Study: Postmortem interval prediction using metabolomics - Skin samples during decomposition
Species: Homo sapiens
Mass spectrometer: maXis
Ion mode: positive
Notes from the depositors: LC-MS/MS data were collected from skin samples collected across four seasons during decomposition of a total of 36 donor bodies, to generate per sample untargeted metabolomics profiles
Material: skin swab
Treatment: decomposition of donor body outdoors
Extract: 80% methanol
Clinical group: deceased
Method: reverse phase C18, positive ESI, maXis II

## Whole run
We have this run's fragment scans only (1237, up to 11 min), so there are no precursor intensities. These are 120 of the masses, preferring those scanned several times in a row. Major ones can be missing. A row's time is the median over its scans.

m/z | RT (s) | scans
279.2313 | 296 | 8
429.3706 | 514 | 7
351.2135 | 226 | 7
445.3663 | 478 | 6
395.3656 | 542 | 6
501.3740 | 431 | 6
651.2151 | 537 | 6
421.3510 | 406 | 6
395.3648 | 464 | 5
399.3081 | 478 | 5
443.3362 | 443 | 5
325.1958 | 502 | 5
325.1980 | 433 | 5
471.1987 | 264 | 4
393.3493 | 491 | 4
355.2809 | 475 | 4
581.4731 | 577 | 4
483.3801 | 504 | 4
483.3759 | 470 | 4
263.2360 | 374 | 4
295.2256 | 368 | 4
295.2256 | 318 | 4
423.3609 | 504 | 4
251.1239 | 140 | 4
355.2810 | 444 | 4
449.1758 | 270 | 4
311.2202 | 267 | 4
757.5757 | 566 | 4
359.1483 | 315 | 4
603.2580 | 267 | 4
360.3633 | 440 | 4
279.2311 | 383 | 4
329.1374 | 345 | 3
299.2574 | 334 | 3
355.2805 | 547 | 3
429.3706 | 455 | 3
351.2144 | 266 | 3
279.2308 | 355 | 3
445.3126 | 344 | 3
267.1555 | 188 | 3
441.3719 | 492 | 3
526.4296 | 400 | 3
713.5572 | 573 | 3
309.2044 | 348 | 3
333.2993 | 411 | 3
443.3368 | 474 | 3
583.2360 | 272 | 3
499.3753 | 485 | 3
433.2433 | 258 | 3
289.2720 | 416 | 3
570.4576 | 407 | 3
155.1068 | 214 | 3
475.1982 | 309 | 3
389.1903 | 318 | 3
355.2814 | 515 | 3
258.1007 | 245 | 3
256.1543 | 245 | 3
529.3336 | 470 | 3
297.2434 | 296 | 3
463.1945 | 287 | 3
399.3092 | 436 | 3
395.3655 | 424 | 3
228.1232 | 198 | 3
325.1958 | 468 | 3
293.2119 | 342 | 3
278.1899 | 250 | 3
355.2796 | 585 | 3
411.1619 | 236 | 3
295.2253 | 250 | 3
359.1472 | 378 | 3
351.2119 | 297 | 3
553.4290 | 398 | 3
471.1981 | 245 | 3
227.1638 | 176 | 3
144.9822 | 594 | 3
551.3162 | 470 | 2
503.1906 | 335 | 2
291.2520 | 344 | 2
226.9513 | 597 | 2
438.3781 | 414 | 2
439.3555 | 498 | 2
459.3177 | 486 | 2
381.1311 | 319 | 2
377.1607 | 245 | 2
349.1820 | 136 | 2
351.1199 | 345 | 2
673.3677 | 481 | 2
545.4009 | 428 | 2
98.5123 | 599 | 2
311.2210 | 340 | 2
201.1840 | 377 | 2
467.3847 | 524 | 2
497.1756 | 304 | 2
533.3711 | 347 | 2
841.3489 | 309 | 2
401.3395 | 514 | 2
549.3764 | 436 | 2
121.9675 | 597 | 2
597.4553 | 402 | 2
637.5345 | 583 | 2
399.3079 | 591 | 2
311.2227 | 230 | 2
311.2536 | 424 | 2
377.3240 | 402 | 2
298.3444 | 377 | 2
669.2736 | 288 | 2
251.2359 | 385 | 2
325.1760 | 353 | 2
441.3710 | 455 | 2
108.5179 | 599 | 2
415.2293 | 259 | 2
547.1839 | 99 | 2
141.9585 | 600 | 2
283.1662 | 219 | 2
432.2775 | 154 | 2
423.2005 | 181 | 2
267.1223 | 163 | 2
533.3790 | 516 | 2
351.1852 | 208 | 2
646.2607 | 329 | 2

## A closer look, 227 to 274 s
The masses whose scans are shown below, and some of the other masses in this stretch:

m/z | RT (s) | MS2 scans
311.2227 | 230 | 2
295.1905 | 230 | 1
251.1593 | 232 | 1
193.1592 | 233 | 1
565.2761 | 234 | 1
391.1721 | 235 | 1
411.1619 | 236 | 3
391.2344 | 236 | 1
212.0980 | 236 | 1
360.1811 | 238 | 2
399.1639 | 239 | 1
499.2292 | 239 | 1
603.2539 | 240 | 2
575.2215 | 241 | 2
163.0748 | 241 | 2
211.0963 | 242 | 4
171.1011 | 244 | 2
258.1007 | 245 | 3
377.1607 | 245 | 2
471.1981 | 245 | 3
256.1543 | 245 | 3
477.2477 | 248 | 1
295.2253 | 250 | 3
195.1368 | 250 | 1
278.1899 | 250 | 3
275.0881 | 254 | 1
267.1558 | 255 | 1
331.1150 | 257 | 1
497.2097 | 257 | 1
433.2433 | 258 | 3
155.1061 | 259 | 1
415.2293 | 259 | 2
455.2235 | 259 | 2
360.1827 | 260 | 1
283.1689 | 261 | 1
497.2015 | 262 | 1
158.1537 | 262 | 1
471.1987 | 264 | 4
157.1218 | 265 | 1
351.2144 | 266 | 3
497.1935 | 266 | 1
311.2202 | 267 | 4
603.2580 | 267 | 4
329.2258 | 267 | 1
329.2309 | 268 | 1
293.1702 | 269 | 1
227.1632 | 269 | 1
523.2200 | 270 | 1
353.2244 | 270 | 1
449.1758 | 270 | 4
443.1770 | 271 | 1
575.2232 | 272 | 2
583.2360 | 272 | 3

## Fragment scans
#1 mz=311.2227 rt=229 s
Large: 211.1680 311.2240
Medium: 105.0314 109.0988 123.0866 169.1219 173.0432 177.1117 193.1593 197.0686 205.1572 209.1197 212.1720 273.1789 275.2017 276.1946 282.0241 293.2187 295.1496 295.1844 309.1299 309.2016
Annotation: Ion formula probably C18H31O4+. This scan alone may not settle the call. Some main peaks are unassigned, so the spectrum may be mixed.

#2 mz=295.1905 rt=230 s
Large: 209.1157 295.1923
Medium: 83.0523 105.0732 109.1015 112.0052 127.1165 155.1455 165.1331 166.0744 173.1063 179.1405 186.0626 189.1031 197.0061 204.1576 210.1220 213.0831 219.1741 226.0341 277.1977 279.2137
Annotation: Ion formula probably C17H27O4+. This scan alone may not settle the call. Some main peaks are unassigned, so the spectrum may be mixed.

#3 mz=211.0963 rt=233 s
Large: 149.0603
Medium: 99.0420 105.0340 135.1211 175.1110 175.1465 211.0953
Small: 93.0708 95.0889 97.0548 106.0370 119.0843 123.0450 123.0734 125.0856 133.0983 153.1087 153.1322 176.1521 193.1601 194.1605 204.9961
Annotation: Ion C11H15O4+, likely [M+H]+ of C11H14O4; structure open.
Structure candidates for C11H14O4 [M+H]+, most likely first: 0.20 2-(2-Hydroxyethoxy)ethyl benzoate, O=C(OCCOCCO)c1ccccc1; 0.80 none of these
Peaks: 93.0708 C7H9+; 105.0340 C7H5O+; 119.0843 C9H11+ (loss of C2H4O4); 123.0450 C7H7O2+ (loss of C4H8O2); 149.0603 C9H9O2+ (loss of C2H6O2); 211.0953 C11H15O4+ (precursor)

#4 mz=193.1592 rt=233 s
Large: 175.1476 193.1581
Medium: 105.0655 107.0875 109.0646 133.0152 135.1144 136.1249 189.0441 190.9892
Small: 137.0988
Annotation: Ion C13H21O+, likely [M+H]+ of C13H20O; structure open.

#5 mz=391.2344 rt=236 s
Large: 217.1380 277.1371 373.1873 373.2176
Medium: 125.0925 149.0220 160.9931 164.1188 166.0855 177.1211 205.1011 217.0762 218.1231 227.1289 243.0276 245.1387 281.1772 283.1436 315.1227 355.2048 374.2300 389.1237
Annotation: Composition C19H35O8+; not identified further. This scan alone may not settle the call. Some main peaks are unassigned, so the spectrum may be mixed.

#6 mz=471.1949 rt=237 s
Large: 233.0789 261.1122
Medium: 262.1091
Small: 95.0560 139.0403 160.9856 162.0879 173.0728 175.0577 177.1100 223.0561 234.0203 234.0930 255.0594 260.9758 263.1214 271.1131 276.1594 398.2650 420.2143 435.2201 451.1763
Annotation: Ion C24H32NaO8+, likely [M+Na]+ of C24H32O8; structure open.

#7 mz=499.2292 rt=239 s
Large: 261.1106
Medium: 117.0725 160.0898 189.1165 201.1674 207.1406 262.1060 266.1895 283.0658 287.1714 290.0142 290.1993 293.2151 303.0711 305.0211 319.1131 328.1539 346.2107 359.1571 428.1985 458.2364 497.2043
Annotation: Composition C26H36NaO8+; not identified further. This ion alone may not settle the call.

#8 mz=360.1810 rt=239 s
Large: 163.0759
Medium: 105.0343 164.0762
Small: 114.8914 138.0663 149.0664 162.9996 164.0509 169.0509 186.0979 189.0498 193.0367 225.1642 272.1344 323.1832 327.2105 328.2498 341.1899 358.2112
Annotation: Composition C20H26NO5+; not identified further. This scan alone may not settle the call.
Peaks: 105.0343 C7H5O+; 163.0759 C10H11O2+; 169.0509 C8H9O4+; 225.1642 C17H21+

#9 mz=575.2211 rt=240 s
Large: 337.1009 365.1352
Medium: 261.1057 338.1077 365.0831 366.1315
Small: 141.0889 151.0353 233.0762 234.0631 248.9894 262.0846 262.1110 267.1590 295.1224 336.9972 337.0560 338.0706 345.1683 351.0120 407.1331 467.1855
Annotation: Ion C31H36NaO9+, likely [M+Na]+ of C31H36O9; structure open. This scan alone may not settle the call.
Peaks: 141.0889 C6H14NaO2+; 151.0353 C6H8NaO3+; 233.0762 C11H14NaO4+

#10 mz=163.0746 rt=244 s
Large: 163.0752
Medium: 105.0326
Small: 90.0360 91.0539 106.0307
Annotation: Ion formula probably C10H11O2+. Possibly formed in the source.
Peaks: 105.0326 C7H5O+ (loss of C3H6O); 163.0752 C10H11O2+ (precursor)

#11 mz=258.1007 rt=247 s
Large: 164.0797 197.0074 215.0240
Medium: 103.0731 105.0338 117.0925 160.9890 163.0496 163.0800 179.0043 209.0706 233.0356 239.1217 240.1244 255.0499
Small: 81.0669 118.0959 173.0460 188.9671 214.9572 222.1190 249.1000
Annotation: Reads as calcium adduct ion (CaC10H20NO4+).

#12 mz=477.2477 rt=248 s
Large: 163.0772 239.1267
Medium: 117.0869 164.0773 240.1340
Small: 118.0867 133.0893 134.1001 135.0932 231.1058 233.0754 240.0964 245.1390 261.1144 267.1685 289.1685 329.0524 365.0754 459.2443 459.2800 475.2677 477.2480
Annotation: Ion C26H37O8+, likely [2M+H]+ of C13H18O4; structure open. This ion alone may not settle the call.
Peaks: 163.0772 C10H11O2+; 239.1267 C13H19O4+; 245.1390 C12H21O5+; 477.2480 C26H37O8+ (precursor)

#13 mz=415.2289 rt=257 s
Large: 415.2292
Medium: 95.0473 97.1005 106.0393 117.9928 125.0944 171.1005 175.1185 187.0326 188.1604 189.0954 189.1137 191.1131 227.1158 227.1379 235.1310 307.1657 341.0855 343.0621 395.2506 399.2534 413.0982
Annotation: Ion formula probably C21H35O8+. This ion alone may not settle the call. Some main peaks are unassigned, so the spectrum may be mixed.

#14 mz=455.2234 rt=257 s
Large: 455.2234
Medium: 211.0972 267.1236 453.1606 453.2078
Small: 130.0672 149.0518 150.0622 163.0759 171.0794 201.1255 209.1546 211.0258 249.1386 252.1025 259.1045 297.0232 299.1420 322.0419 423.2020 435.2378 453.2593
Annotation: Composition C21H36NaO9+; not identified further. This ion alone may not settle the call.

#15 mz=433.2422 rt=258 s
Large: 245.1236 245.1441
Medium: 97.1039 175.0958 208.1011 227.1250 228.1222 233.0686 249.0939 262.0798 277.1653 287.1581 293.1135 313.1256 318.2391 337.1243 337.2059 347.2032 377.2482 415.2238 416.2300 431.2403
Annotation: Ion formula probably C21H37O9+. This scan alone may not settle the call. Some main peaks are unassigned, so the spectrum may be mixed.

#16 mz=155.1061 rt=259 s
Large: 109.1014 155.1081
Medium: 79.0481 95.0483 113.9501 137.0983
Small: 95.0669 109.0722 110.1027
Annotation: Ion C9H15O2+, likely [M+H]+ of C9H14O2; structure open. This scan alone may not settle the call.
Structure candidates for C9H14O2 [M+H]+, most likely first: 0.34 4-methyl-2-propan-2-yl-2,3-dihydropyran-6-one, CC1=CC(=O)OC(C(C)C)C1; 0.14 2-nonen-4-olide, CCCCCC1C=CC(=O)O1; 0.03 2-butan-2-yl-2,3-dihydropyran-6-one, CCC(C)C1CC=CC(=O)O1; 0.03 2-butyl-3-methyl-2H-furan-5-one, CCCCC1OC(=O)C=C1C; 0.03 2-(3-methylcyclohexen-1-yl)acetic acid, CC1C=C(CC(=O)O)CCC1; 0.43 none of these
Peaks: 95.0483 C6H7O+ (loss of C3H8O); 109.1014 C8H13+ (loss of CH2O2); 155.1081 C9H15O2+ (precursor)

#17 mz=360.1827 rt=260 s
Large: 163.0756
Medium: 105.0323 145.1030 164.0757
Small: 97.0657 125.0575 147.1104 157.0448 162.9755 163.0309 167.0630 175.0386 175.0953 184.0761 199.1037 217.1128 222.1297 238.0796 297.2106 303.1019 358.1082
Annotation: Tentatively Di(propylene glycol) dibenzoate, CC(COCC(C)OC(=O)c1ccccc1)OC(=O)c1ccccc1 or a related isomer (C20H22O5, [M+NH4]+). This scan alone may not settle the call.
Structure candidates for C20H22O5 [M+NH4]+, most likely first: 0.26 Di(propylene glycol) dibenzoate, CC(COCC(C)OC(=O)c1ccccc1)OC(=O)c1ccccc1; 0.09 2-(2-benzoyloxypropoxy)propyl benzoate, CC(COC(=O)c1ccccc1)OCC(C)OC(=O)c1ccccc1; 0.08 2-(1-benzoyloxypropan-2-yloxy)propyl benzoate, CC(COC(=O)c1ccccc1)OC(C)COC(=O)c1ccccc1; 0.06 3-(3-benzoyloxypropoxy)propyl benzoate, O=C(OCCCOCCCOC(=O)c1ccccc1)c1ccccc1; 0.51 none of these
Peaks: 105.0323 C7H5O+; 145.1030 C11H13+; 163.0756 C10H11O2+; 175.0953 C8H15O4+; 184.0761 C12H10NO+; 222.1297 C16H16N+

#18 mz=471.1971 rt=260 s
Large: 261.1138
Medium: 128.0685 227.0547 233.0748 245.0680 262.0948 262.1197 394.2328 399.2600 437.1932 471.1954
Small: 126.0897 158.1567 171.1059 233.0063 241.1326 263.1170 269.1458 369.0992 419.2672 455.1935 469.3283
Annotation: Ion C24H32NaO8+, likely [M+Na]+ of C24H32O8; structure open. This scan alone may not settle the call.
Peaks: 245.0680 C10H13O7+; 261.1138 C15H17O4+; 471.1954 C24H32NaO8+ (precursor)

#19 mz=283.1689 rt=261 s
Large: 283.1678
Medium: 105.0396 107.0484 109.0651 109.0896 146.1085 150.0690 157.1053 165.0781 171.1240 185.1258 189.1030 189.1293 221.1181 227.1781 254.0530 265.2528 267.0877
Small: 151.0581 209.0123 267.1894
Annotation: Composition C19H23O2+; not identified further. This scan alone may not settle the call.

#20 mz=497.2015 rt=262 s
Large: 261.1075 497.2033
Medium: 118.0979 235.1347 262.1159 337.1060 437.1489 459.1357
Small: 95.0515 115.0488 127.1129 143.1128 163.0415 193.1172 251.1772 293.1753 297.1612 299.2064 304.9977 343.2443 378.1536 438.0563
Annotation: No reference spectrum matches. No formula scored well. Small ions: 118.0979 C4H12N3O+, 115.0488 C4H7N2O2+.

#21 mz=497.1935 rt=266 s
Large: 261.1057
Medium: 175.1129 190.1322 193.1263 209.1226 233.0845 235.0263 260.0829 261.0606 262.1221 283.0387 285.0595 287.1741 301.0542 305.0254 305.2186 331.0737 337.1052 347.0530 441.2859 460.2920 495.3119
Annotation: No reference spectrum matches. No formula scored well.

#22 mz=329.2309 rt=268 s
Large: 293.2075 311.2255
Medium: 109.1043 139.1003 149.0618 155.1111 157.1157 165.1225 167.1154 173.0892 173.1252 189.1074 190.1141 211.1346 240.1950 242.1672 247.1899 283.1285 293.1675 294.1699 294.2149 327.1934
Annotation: Ion formula probably C18H33O5+. This scan alone may not settle the call. Some main peaks are unassigned, so the spectrum may be mixed.

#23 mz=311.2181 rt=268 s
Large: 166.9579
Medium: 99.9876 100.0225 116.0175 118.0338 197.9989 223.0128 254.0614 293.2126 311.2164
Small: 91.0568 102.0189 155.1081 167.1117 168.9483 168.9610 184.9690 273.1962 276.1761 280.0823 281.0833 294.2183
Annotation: Ion formula probably C18H31O4+. This scan alone may not settle the call. Some main peaks are unassigned, so the spectrum may be mixed.

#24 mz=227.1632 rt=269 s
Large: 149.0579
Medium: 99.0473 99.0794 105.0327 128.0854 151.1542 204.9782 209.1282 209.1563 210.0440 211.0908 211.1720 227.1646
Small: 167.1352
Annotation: Ion formula probably C13H23O3+. This scan alone may not settle the call. Some main peaks are unassigned, so the spectrum may be mixed.

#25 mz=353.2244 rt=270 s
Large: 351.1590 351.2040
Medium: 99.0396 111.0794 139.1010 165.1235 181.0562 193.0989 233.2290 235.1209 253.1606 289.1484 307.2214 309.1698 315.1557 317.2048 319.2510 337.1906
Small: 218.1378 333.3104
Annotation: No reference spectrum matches. No formula scored well. Mass differences fit 2 H2O to 317.2048, CH2O2 to 307.2214.

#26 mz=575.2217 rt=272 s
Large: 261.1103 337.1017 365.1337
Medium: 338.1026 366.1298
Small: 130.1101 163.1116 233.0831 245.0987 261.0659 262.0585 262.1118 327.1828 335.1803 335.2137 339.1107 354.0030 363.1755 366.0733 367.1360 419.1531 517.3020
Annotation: Ion C31H36NaO9+, likely [M+Na]+ of C31H36O9; structure open.
Peaks: 163.1116 C11H15O+; 233.0831 C13H13O4+; 327.1828 C17H27O6+; 337.1017 C18H18NaO5+; 339.1107 C16H19O8+; 365.1337 C20H22NaO5+; 419.1531 C25H23O6+

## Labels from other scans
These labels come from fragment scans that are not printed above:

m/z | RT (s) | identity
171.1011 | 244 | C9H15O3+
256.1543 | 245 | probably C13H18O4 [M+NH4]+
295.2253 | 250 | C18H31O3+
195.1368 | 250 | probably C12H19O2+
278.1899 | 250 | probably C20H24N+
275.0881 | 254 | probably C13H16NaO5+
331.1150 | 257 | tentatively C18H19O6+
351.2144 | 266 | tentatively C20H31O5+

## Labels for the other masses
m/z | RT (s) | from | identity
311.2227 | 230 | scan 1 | tentatively C18H31O4+ (the spectrum may be mixed)
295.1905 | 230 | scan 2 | tentatively C17H27O4+ (the spectrum may be mixed)
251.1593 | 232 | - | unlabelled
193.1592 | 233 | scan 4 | probably C13H20O [M+H]+
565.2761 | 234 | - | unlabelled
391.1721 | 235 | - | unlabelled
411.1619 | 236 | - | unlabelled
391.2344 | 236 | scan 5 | probably C19H35O8+ (the spectrum may be mixed)
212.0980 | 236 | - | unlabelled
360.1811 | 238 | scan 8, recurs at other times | probably C20H26NO5+ (perhaps background, or a peak's tail)
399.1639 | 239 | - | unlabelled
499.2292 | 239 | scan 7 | probably C26H36NaO8+
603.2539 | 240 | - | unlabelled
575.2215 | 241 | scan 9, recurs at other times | probably C31H36O9 [M+Na]+ (perhaps background, or a peak's tail)
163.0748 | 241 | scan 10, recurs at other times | tentatively C10H11O2+ (perhaps background, or a peak's tail)
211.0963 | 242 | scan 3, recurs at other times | probably C11H14O4 [M+H]+ (perhaps background, or a peak's tail)
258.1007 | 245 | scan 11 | probably a calcium adduct ion
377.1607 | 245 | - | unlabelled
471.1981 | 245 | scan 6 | probably C24H32O8 [M+Na]+
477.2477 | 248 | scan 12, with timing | probably [2M+H]+ of the molecule that gives 256.1543 (C13H18O4)
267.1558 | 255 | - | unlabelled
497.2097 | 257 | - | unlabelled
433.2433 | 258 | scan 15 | tentatively C21H37O9+ (the spectrum may be mixed)
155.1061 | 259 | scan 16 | probably C9H14O2 [M+H]+
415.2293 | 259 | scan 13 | tentatively C21H35O8+ (the spectrum may be mixed)
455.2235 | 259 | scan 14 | probably C21H36NaO9+
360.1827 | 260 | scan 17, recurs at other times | tentatively Di(propylene glycol) dibenzoate or an isomer, C20H22O5 [M+NH4]+, usually a lab contaminant (perhaps background, or a peak's tail)
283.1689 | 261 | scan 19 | probably C19H23O2+
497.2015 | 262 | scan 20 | unlabelled
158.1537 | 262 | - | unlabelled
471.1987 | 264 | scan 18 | probably C24H32O8 [M+Na]+
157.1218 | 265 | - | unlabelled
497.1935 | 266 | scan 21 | unlabelled
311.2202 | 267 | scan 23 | tentatively C18H31O4+ (the spectrum may be mixed)
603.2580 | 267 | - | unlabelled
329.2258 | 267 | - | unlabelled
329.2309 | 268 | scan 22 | tentatively C18H33O5+ (the spectrum may be mixed)
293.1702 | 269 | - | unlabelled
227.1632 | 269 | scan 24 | tentatively C13H23O3+ (the spectrum may be mixed)
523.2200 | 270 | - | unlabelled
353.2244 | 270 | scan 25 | unlabelled
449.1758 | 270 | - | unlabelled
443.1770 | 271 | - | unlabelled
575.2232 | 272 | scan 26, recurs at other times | probably C31H36O9 [M+Na]+ (perhaps background, or a peak's tail)
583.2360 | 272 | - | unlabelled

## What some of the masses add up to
- At 245 s, 2 masses probably come from one molecule, C13H18O4: 256.1543 [M+NH4]+ and 477.2477 [2M+H]+.